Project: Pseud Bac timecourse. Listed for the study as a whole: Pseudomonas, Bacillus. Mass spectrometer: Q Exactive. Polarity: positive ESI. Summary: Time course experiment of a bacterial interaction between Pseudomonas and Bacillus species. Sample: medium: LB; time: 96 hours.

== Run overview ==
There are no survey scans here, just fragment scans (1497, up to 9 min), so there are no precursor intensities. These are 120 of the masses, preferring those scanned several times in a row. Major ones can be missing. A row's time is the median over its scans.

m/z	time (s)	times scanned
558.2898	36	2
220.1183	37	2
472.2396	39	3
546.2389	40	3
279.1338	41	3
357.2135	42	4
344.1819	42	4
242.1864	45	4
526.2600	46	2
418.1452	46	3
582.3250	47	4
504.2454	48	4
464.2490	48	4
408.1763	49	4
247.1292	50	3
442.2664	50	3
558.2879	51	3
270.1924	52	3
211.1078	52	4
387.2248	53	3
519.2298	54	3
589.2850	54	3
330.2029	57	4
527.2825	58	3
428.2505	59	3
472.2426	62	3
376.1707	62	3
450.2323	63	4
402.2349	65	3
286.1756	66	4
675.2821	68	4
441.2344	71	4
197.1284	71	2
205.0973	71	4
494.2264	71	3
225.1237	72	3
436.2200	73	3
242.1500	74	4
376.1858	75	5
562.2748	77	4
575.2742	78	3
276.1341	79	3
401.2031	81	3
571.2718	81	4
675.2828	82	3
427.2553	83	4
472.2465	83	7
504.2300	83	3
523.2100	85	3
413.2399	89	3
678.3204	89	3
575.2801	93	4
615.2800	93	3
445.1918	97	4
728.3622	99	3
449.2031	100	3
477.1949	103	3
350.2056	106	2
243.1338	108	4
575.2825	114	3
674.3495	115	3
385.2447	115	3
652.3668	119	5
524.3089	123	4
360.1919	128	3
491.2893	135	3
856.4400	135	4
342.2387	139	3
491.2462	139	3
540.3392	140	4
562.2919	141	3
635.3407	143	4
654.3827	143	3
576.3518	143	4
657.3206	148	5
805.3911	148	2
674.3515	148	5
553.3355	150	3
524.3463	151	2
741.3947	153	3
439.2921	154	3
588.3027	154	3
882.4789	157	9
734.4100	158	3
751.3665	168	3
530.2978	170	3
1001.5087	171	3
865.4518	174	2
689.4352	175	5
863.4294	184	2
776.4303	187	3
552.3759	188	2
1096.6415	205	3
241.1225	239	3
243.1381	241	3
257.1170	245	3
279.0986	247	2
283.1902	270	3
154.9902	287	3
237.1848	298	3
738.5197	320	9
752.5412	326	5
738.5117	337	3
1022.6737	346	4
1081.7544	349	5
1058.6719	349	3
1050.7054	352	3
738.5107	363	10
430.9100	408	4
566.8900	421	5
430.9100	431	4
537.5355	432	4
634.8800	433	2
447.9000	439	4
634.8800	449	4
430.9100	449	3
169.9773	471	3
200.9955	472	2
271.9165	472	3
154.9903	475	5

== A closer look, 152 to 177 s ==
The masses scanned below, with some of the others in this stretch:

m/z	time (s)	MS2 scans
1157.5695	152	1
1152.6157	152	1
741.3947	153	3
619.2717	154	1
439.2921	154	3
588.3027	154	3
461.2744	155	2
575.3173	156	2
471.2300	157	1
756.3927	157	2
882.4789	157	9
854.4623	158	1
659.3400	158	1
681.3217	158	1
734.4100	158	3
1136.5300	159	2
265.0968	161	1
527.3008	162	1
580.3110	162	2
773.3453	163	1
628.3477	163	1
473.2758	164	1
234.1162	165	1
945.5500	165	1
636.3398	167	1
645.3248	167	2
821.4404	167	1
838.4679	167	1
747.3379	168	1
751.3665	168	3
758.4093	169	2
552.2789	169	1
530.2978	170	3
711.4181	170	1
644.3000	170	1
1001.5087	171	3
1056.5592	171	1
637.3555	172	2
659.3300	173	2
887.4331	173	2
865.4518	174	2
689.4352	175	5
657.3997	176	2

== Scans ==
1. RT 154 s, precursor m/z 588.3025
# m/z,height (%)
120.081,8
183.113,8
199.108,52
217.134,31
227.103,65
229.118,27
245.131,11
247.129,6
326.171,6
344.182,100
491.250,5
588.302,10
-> Likely formula C29H41N5O8 ([M+H]+, ion C29H42N5O8+).
Possible structures for C29H41N5O8 [M+H]+ (probability):
- CC(C)C(NC(=O)C(CCC(=O)O)NC(=O)C1CCCN1C(=O)C(Cc1ccccc1)NC(=O)C1CCCN1)C(=O)O (in silico) 18%
- CC(C)C(NC(=O)C(CCC(=O)O)NC(=O)C1CCCN1C(=O)C1CCCN1C(=O)C(N)Cc1ccccc1)C(=O)O (in silico) 3%
- none of these 79%
Fragment ions:
- 120.081 C8H10N+
- 183.113 C9H15N2O2+
- 199.108 C9H15N2O3+
- 217.134 C13H17N2O+
- 227.103 C10H15N2O4+
- 229.118 C10H17N2O4+
- 247.129 C10H19N2O5+
- 326.171 C15H24N3O5+
- 344.182 C15H26N3O6+
- 491.250 C24H35N4O7+ loss of C5H7NO
- 588.302 precursor

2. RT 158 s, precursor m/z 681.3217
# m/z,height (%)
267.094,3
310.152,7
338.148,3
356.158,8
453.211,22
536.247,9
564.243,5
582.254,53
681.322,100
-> Likely formula C32H46N6O9 ([M+Na]+, ion C32H46N6NaO9+).
Fragment ions:
- 338.148 C17H21N3NaO3+
- 536.247 C26H35N5NaO6+
- 564.243 C27H35N5NaO7+
- 582.254 C27H37N5NaO8+ loss of C5H9NO
- 681.322 precursor

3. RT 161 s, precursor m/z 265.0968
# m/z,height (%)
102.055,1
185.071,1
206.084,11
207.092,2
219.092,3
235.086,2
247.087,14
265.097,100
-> [M+H]+ of C16H12N2O2, probably Perlolyrine, OCc1ccc(-c2nccc3c2[nH]c2ccccc23)o1.
Possible structures for C16H12N2O2 [M+H]+ (probability):
- Perlolyrine, OCc1ccc(-c2nccc3c2[nH]c2ccccc23)o1 73%
- none of these 27%
Fragment ions:
- 185.071 C11H9N2O+ loss of C5H4O
- 206.084 C14H10N2+•
- 207.092 C14H11N2+ loss of C2H2O2
- 219.092 C15H11N2+ loss of CH2O2
- 235.086 C15H11N2O+ loss of CH2O
- 247.087 C16H11N2O+ loss of H2O
- 265.097 precursor

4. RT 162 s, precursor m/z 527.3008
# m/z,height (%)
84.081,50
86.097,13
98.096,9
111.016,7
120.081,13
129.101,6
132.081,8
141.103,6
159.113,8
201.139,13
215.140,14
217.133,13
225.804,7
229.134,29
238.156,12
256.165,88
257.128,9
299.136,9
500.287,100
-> Small ions: 159.113 C7H15N2O2+, 132.081 C9H10N+, 120.081 C8H10N+, 98.096 C6H12N+, 86.097 C5H12N+, 84.081 C5H10N+. Often a marker: 84.081 (lysine or pipecolate immonium); isomers are possible.

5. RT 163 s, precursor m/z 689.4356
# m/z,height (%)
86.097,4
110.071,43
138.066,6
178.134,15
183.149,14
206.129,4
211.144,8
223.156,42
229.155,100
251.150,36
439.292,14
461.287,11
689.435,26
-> [M+H]+ of C34H56N8O7; a weak lead is CC(C)CC(NC(=O)C1CCCN1C(=O)C(CC(C)C)NC(=O)C1CCCN1C(=O)C(CC(C)C)NC(=O)C(N)Cc1cnc[nH]1)C(=O)O or something close to it.
Possible structures for C34H56N8O7 [M+H]+ (probability):
- CC(C)CC(NC(=O)C1CCCN1C(=O)C(CC(C)C)NC(=O)C1CCCN1C(=O)C(CC(C)C)NC(=O)C(N)Cc1cnc[nH]1)C(=O)O 31%
- CC(C)CC(N)C(=O)NC(Cc1cnc[nH]1)C(=O)NC(CC(C)C)C(=O)N1CCCC1C(=O)NC(CC(C)C)C(=O)N1CCCC1C(=O)O 4%
- none of these 65%
Fragment ions:
- 86.097 C5H12N+
- 110.071 C5H8N3+
- 138.066 C6H8N3O+
- 178.134 C10H16N3+
- 183.149 C10H19N2O+
- 206.129 C11H16N3O+
- 211.144 C11H19N2O2+
- 223.156 C11H19N4O+
- 229.155 C11H21N2O3+
- 251.150 C12H19N4O2+
- 461.287 C23H37N6O4+
- 689.435 precursor

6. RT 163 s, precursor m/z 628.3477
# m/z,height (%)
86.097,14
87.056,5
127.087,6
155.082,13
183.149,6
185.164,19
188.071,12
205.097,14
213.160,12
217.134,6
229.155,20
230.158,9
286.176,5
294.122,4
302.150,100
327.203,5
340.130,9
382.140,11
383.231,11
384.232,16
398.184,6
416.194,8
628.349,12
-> Likely formula C31H45N7O7 ([M+H]+, ion C31H46N7O7+).
Fragment ions:
- 86.097 C5H12N+
- 87.056 C3H7N2O+
- 127.087 C6H11N2O+
- 155.082 C7H11N2O2+
- 183.149 C10H19N2O+
- 185.164 C10H21N2O+
- 188.071 C11H10NO2+
- 205.097 C11H13N2O2+
- 213.160 C11H21N2O2+
- 217.134 C13H17N2O+
- 229.155 C11H21N2O3+
- 286.176 C13H24N3O4+
- 302.150 C16H20N3O3+
- 327.203 C15H27N4O4+
- 382.140 C20H20N3O5+
- 384.232 C27H30NO+
- 416.194 C20H26N5O5+
- 628.349 precursor

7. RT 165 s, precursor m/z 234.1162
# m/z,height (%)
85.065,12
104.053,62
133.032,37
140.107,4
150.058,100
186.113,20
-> Likely formula C10H19NO3S ([M+H]+, ion C10H20NO3S+). Likely class: Carboxylic acids and derivatives.
Fragment ions:
- 85.065 C5H9O+
- 104.053 C4H10NS+
- 133.032 C5H9O2S+
- 140.107 C8H14NO+ loss of C2H6O2S
- 150.058 C5H12NO2S+ loss of C5H8O
- 186.113 C9H16NO3+ loss of CH4S

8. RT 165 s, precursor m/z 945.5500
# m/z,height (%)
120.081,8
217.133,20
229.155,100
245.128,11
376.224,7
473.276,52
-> Composition C50H73N8O10+; not identified further.
Fragment ions:
- 120.081 C8H10N+
- 217.133 C13H17N2O+
- 229.155 C11H21N2O3+
- 245.128 C14H17N2O2+

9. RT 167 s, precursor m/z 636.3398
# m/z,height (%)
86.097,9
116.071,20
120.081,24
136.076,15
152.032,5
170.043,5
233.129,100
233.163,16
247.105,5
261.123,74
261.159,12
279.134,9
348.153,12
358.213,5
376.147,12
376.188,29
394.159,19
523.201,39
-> Likely formula C34H45N5O7 ([M+H]+, ion C34H46N5O7+). A better scan would help confirm this.
Possible structures for C34H45N5O7 [M+H]+ (probability):
- CC(C)CC(NC(=O)C(N)Cc1ccccc1)C(=O)N1CCCC1C(=O)NC(Cc1ccc(O)cc1)C(=O)N1CCCC1C(=O)O (in silico) 5%
- CCC(C)C(NC(=O)C(N)Cc1ccccc1)C(=O)N1CCCC1C(=O)NC(Cc1ccc(O)cc1)C(=O)N1CCCC1C(=O)O (in silico) 5%
- none of these 90%
Fragment ions:
- 86.097 C5H12N+
- 116.071 C5H10NO2+
- 120.081 C8H10N+
- 136.076 C8H10NO+
- 233.129 C13H17N2O2+
- 233.163 C12H19N5+•
- 261.123 C14H17N2O3+
- 261.159 C15H21N2O2+
- 279.134 C14H19N2O4+
- 358.213 C20H28N3O3+
- 376.188 C19H26N3O5+

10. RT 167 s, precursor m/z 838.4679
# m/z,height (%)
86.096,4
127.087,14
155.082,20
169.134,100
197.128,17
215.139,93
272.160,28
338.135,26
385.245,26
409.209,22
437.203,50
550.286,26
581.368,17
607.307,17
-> Likely formula C38H60N8O12 ([M+NH4]+, ion C38H64N9O12+).
Possible structures for C38H60N8O12 [M+NH4]+ (probability):
- CC(C)CC(NC(=O)C(NC(=O)C1CCCN1C(=O)C(CCC(=O)O)NC(=O)C1CCC(=O)N1)C(C)C)C(=O)NCC(=O)N1CCCC1C(=O)NC(C(=O)O)C(C)C (in silico) 8%
- CCC(C)C(NC(=O)C(NC(=O)C1CCCN1C(=O)C(CCC(=O)O)NC(=O)C1CCC(=O)N1)C(C)C)C(=O)NCC(=O)N1CCCC1C(=O)NC(C(=O)O)C(C)C (in silico) 5%
- none of these 87%
Fragment ions:
- 86.096 C5H12N+
- 127.087 C6H11N2O+
- 155.082 C7H11N2O2+
- 169.134 C9H17N2O+
- 197.128 C10H17N2O2+
- 215.139 C10H19N2O3+
- 272.160 C12H22N3O4+

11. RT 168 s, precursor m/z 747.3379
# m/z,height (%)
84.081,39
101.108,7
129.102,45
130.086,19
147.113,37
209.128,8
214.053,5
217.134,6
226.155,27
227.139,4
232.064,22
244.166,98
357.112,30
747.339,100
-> Small ions: 147.113 C6H15N2O2+, 130.086 C6H12NO2+, 129.102 C6H13N2O+, 101.108 C5H13N2+, 84.081 C5H10N+. Often a marker: 84.081 (lysine or pipecolate immonium); isomers are possible. Tentative formulas, best first: C43H47N4O8+, score 0.17.

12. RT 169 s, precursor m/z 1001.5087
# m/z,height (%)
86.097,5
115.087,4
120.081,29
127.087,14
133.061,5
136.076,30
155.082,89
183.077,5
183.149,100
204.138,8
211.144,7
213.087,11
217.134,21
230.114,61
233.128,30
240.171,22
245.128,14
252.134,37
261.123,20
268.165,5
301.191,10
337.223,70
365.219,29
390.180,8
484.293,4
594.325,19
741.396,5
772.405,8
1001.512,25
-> [M+H]+ of C50H68N10O12; a weak lead is CCC(C)C(NC(=O)C1CCCN1C(=O)CNC(=O)C1CCCN1C(=O)C(Cc1ccccc1)NC(=O)C1CCCN1C(=O)C(N)Cc1ccc(O)cc1)C(=O)N1CCCC1C(=O)NC(CC(N)=O)C(=O)O or something close to it.
Possible structures for C50H68N10O12 [M+H]+ (probability):
- CCC(C)C(NC(=O)C1CCCN1C(=O)CNC(=O)C1CCCN1C(=O)C(Cc1ccccc1)NC(=O)C1CCCN1C(=O)C(N)Cc1ccc(O)cc1)C(=O)N1CCCC1C(=O)NC(CC(N)=O)C(=O)O 39%
- none of these 61%
Fragment ions:
- 86.097 C5H12N+
- 115.087 C5H11N2O+
- 120.081 C8H10N+
- 127.087 C6H11N2O+
- 133.061 C4H9N2O3+
- 136.076 C8H10NO+
- 155.082 C7H11N2O2+
- 183.077 C8H11N2O3+
- 183.149 C10H19N2O+
- 204.138 C13H18NO+
- 211.144 C11H19N2O2+
- 213.087 C9H13N2O4+
- 217.134 C13H17N2O+
- 230.114 C9H16N3O4+
- 233.128 C13H17N2O2+
- 240.171 C12H22N3O2+
- 245.128 C14H17N2O2+
- 252.134 C12H18N3O3+
- 261.123 C14H17N2O3+
- 268.165 C13H22N3O3+
- 301.191 C18H25N2O2+
- 390.180 C23H24N3O3+
- 1001.512 precursor

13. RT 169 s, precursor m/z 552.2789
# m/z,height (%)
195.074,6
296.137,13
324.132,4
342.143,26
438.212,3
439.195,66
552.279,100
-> [M+Na]+ of C27H39N5O6; a weak lead is CC(C)CC(NC(=O)C1CCCN1C(=O)C(Cc1ccccc1)NC(=O)C1CCCN1C(=O)CN)C(=O)O or something close to it.
Fragment ions:
- 195.074 C7H12N2NaO3+
- 324.132 C16H19N3NaO3+
- 342.143 C16H21N3NaO4+
- 438.212 C21H29N5NaO4+
- 439.195 C21H28N4NaO5+
- 552.279 precursor

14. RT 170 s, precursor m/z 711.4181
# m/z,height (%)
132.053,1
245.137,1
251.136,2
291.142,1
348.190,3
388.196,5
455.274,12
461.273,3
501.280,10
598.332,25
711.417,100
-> Comes out with scan 5, and the two masses fit one molecule, C34H56N8O7, as [M+H]+ there and [M+Na]+ here. So this ion is probably C34H56N8NaO7+.
Possible structures for C34H56N8O7 [M+Na]+ (probability):
- CC(C)CC(NC(=O)C1CCCN1C(=O)C(CC(C)C)NC(=O)C1CCCN1C(=O)C(CC(C)C)NC(=O)C(N)Cc1cnc[nH]1)C(=O)O 27%
- none of these 73%
Fragment ions:
- 132.053 C5H7N3Na+
- 598.332 C28H45N7NaO6+
- 711.417 precursor

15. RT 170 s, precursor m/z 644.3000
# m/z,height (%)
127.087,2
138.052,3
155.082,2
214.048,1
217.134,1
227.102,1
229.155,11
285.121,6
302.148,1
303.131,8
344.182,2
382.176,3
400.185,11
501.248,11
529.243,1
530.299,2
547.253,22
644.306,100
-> Small ions: 155.082 C7H11N2O2+, 127.087 C6H11N2O+.

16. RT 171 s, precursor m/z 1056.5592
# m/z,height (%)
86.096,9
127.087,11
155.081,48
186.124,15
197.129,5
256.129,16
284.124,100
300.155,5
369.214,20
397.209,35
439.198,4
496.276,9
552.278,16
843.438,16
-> Small ions: 155.081 C7H11N2O2+, 127.087 C6H11N2O+, 86.096 C5H12N+.

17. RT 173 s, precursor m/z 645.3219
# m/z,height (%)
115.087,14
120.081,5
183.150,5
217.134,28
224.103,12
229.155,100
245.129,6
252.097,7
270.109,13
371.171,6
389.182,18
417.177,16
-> Small ions: 120.081 C8H10N+, 115.087 C5H11N2O+.

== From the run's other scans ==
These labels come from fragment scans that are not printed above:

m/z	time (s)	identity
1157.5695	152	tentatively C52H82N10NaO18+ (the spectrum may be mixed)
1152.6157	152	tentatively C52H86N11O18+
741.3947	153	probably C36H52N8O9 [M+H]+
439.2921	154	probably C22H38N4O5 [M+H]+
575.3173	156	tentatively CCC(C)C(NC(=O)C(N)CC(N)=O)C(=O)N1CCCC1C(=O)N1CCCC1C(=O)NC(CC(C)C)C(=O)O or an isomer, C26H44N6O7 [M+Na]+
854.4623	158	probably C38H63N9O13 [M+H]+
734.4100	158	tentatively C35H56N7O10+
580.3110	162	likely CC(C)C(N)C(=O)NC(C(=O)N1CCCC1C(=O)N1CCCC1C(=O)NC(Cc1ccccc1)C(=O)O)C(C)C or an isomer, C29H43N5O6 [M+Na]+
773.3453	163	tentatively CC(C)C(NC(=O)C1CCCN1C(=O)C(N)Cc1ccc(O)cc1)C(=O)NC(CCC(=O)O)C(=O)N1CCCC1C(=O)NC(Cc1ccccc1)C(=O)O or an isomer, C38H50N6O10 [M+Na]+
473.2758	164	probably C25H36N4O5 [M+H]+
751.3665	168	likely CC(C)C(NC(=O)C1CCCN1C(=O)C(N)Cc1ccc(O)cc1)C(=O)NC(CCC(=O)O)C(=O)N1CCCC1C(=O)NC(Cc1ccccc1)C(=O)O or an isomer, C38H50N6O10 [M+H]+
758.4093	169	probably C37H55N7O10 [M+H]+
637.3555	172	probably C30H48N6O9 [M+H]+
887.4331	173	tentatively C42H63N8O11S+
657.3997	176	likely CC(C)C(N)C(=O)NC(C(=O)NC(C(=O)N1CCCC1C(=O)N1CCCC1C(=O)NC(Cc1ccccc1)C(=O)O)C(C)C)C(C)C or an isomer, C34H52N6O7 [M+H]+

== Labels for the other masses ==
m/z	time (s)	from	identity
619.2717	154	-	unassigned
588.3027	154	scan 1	probably C29H41N5O8 [M+H]+
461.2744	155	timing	probably [M+Na]+ of the molecule that gives 439.2921 (C22H38N4O5)
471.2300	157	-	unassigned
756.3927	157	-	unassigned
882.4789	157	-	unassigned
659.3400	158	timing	probably [M+H]+ of the molecule that gives 681.3217 (C32H46N6O9)
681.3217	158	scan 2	probably C32H46N6O9 [M+Na]+
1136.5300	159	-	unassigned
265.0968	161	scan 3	likely Perlolyrine, C16H12N2O2 [M+H]+
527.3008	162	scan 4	unassigned
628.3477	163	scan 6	probably C31H45N7O7 [M+H]+
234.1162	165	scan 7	probably C10H19NO3S [M+H]+
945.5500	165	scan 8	C50H73N8O10+
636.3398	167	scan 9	probably C34H45N5O7 [M+H]+
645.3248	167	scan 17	unassigned
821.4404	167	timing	probably [M+H]+ of the molecule that gives 838.4679 (C38H60N8O12)
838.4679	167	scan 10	probably C38H60N8O12 [M+NH4]+
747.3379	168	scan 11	unassigned
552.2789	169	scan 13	tentatively CC(C)CC(NC(=O)C1CCCN1C(=O)C(Cc1ccccc1)NC(=O)C1CCCN1C(=O)CN)C(=O)O or an isomer, C27H39N5O6 [M+Na]+
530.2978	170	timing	probably [M+H]+ of the molecule that gives 552.2789 (C27H39N5O6)
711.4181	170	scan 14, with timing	probably [M+Na]+ of the molecule that gives 689.4352 (C34H56N8O7)
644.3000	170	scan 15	unassigned
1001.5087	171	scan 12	tentatively CCC(C)C(NC(=O)C1CCCN1C(=O)CNC(=O)C1CCCN1C(=O)C(Cc1ccccc1)NC(=O)C1CCCN1C(=O)C(N)Cc1ccc(O)cc1)C(=O)N1CCCC1C(=O)NC(CC(N)=O)C(=O)O or an isomer, C50H68N10O12 [M+H]+
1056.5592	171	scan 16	unassigned
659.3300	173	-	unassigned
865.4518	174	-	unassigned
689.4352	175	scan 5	tentatively CC(C)CC(NC(=O)C1CCCN1C(=O)C(CC(C)C)NC(=O)C1CCCN1C(=O)C(CC(C)C)NC(=O)C(N)Cc1cnc[nH]1)C(=O)O or an isomer, C34H56N8O7 [M+H]+

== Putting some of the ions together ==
- At 154 s, 2 masses probably come from one molecule, C22H38N4O5: 439.2921 [M+H]+ and 461.2744 [M+Na]+.
- At 158 s, 2 masses probably come from one molecule, C32H46N6O9: 681.3217 [M+Na]+ and 659.3400 [M+H]+.
- At 167 s, 2 masses probably come from one molecule, C38H60N8O12: 838.4679 [M+NH4]+ and 821.4404 [M+H]+.
- At 169 s, 2 masses probably come from one molecule, tentatively CC(C)CC(NC(=O)C1CCCN1C(=O)C(Cc1ccccc1)NC(=O)C1CCCN1C(=O)CN)C(=O)O or an isomer (C27H39N5O6): 552.2789 [M+Na]+ and 530.2978 [M+H]+.
- At 175 s, 2 masses probably come from one molecule, tentatively CC(C)CC(NC(=O)C1CCCN1C(=O)C(CC(C)C)NC(=O)C1CCCN1C(=O)C(CC(C)C)NC(=O)C(N)Cc1cnc[nH]1)C(=O)O or an isomer (C34H56N8O7): 689.4352 [M+H]+ and 711.4181 [M+Na]+.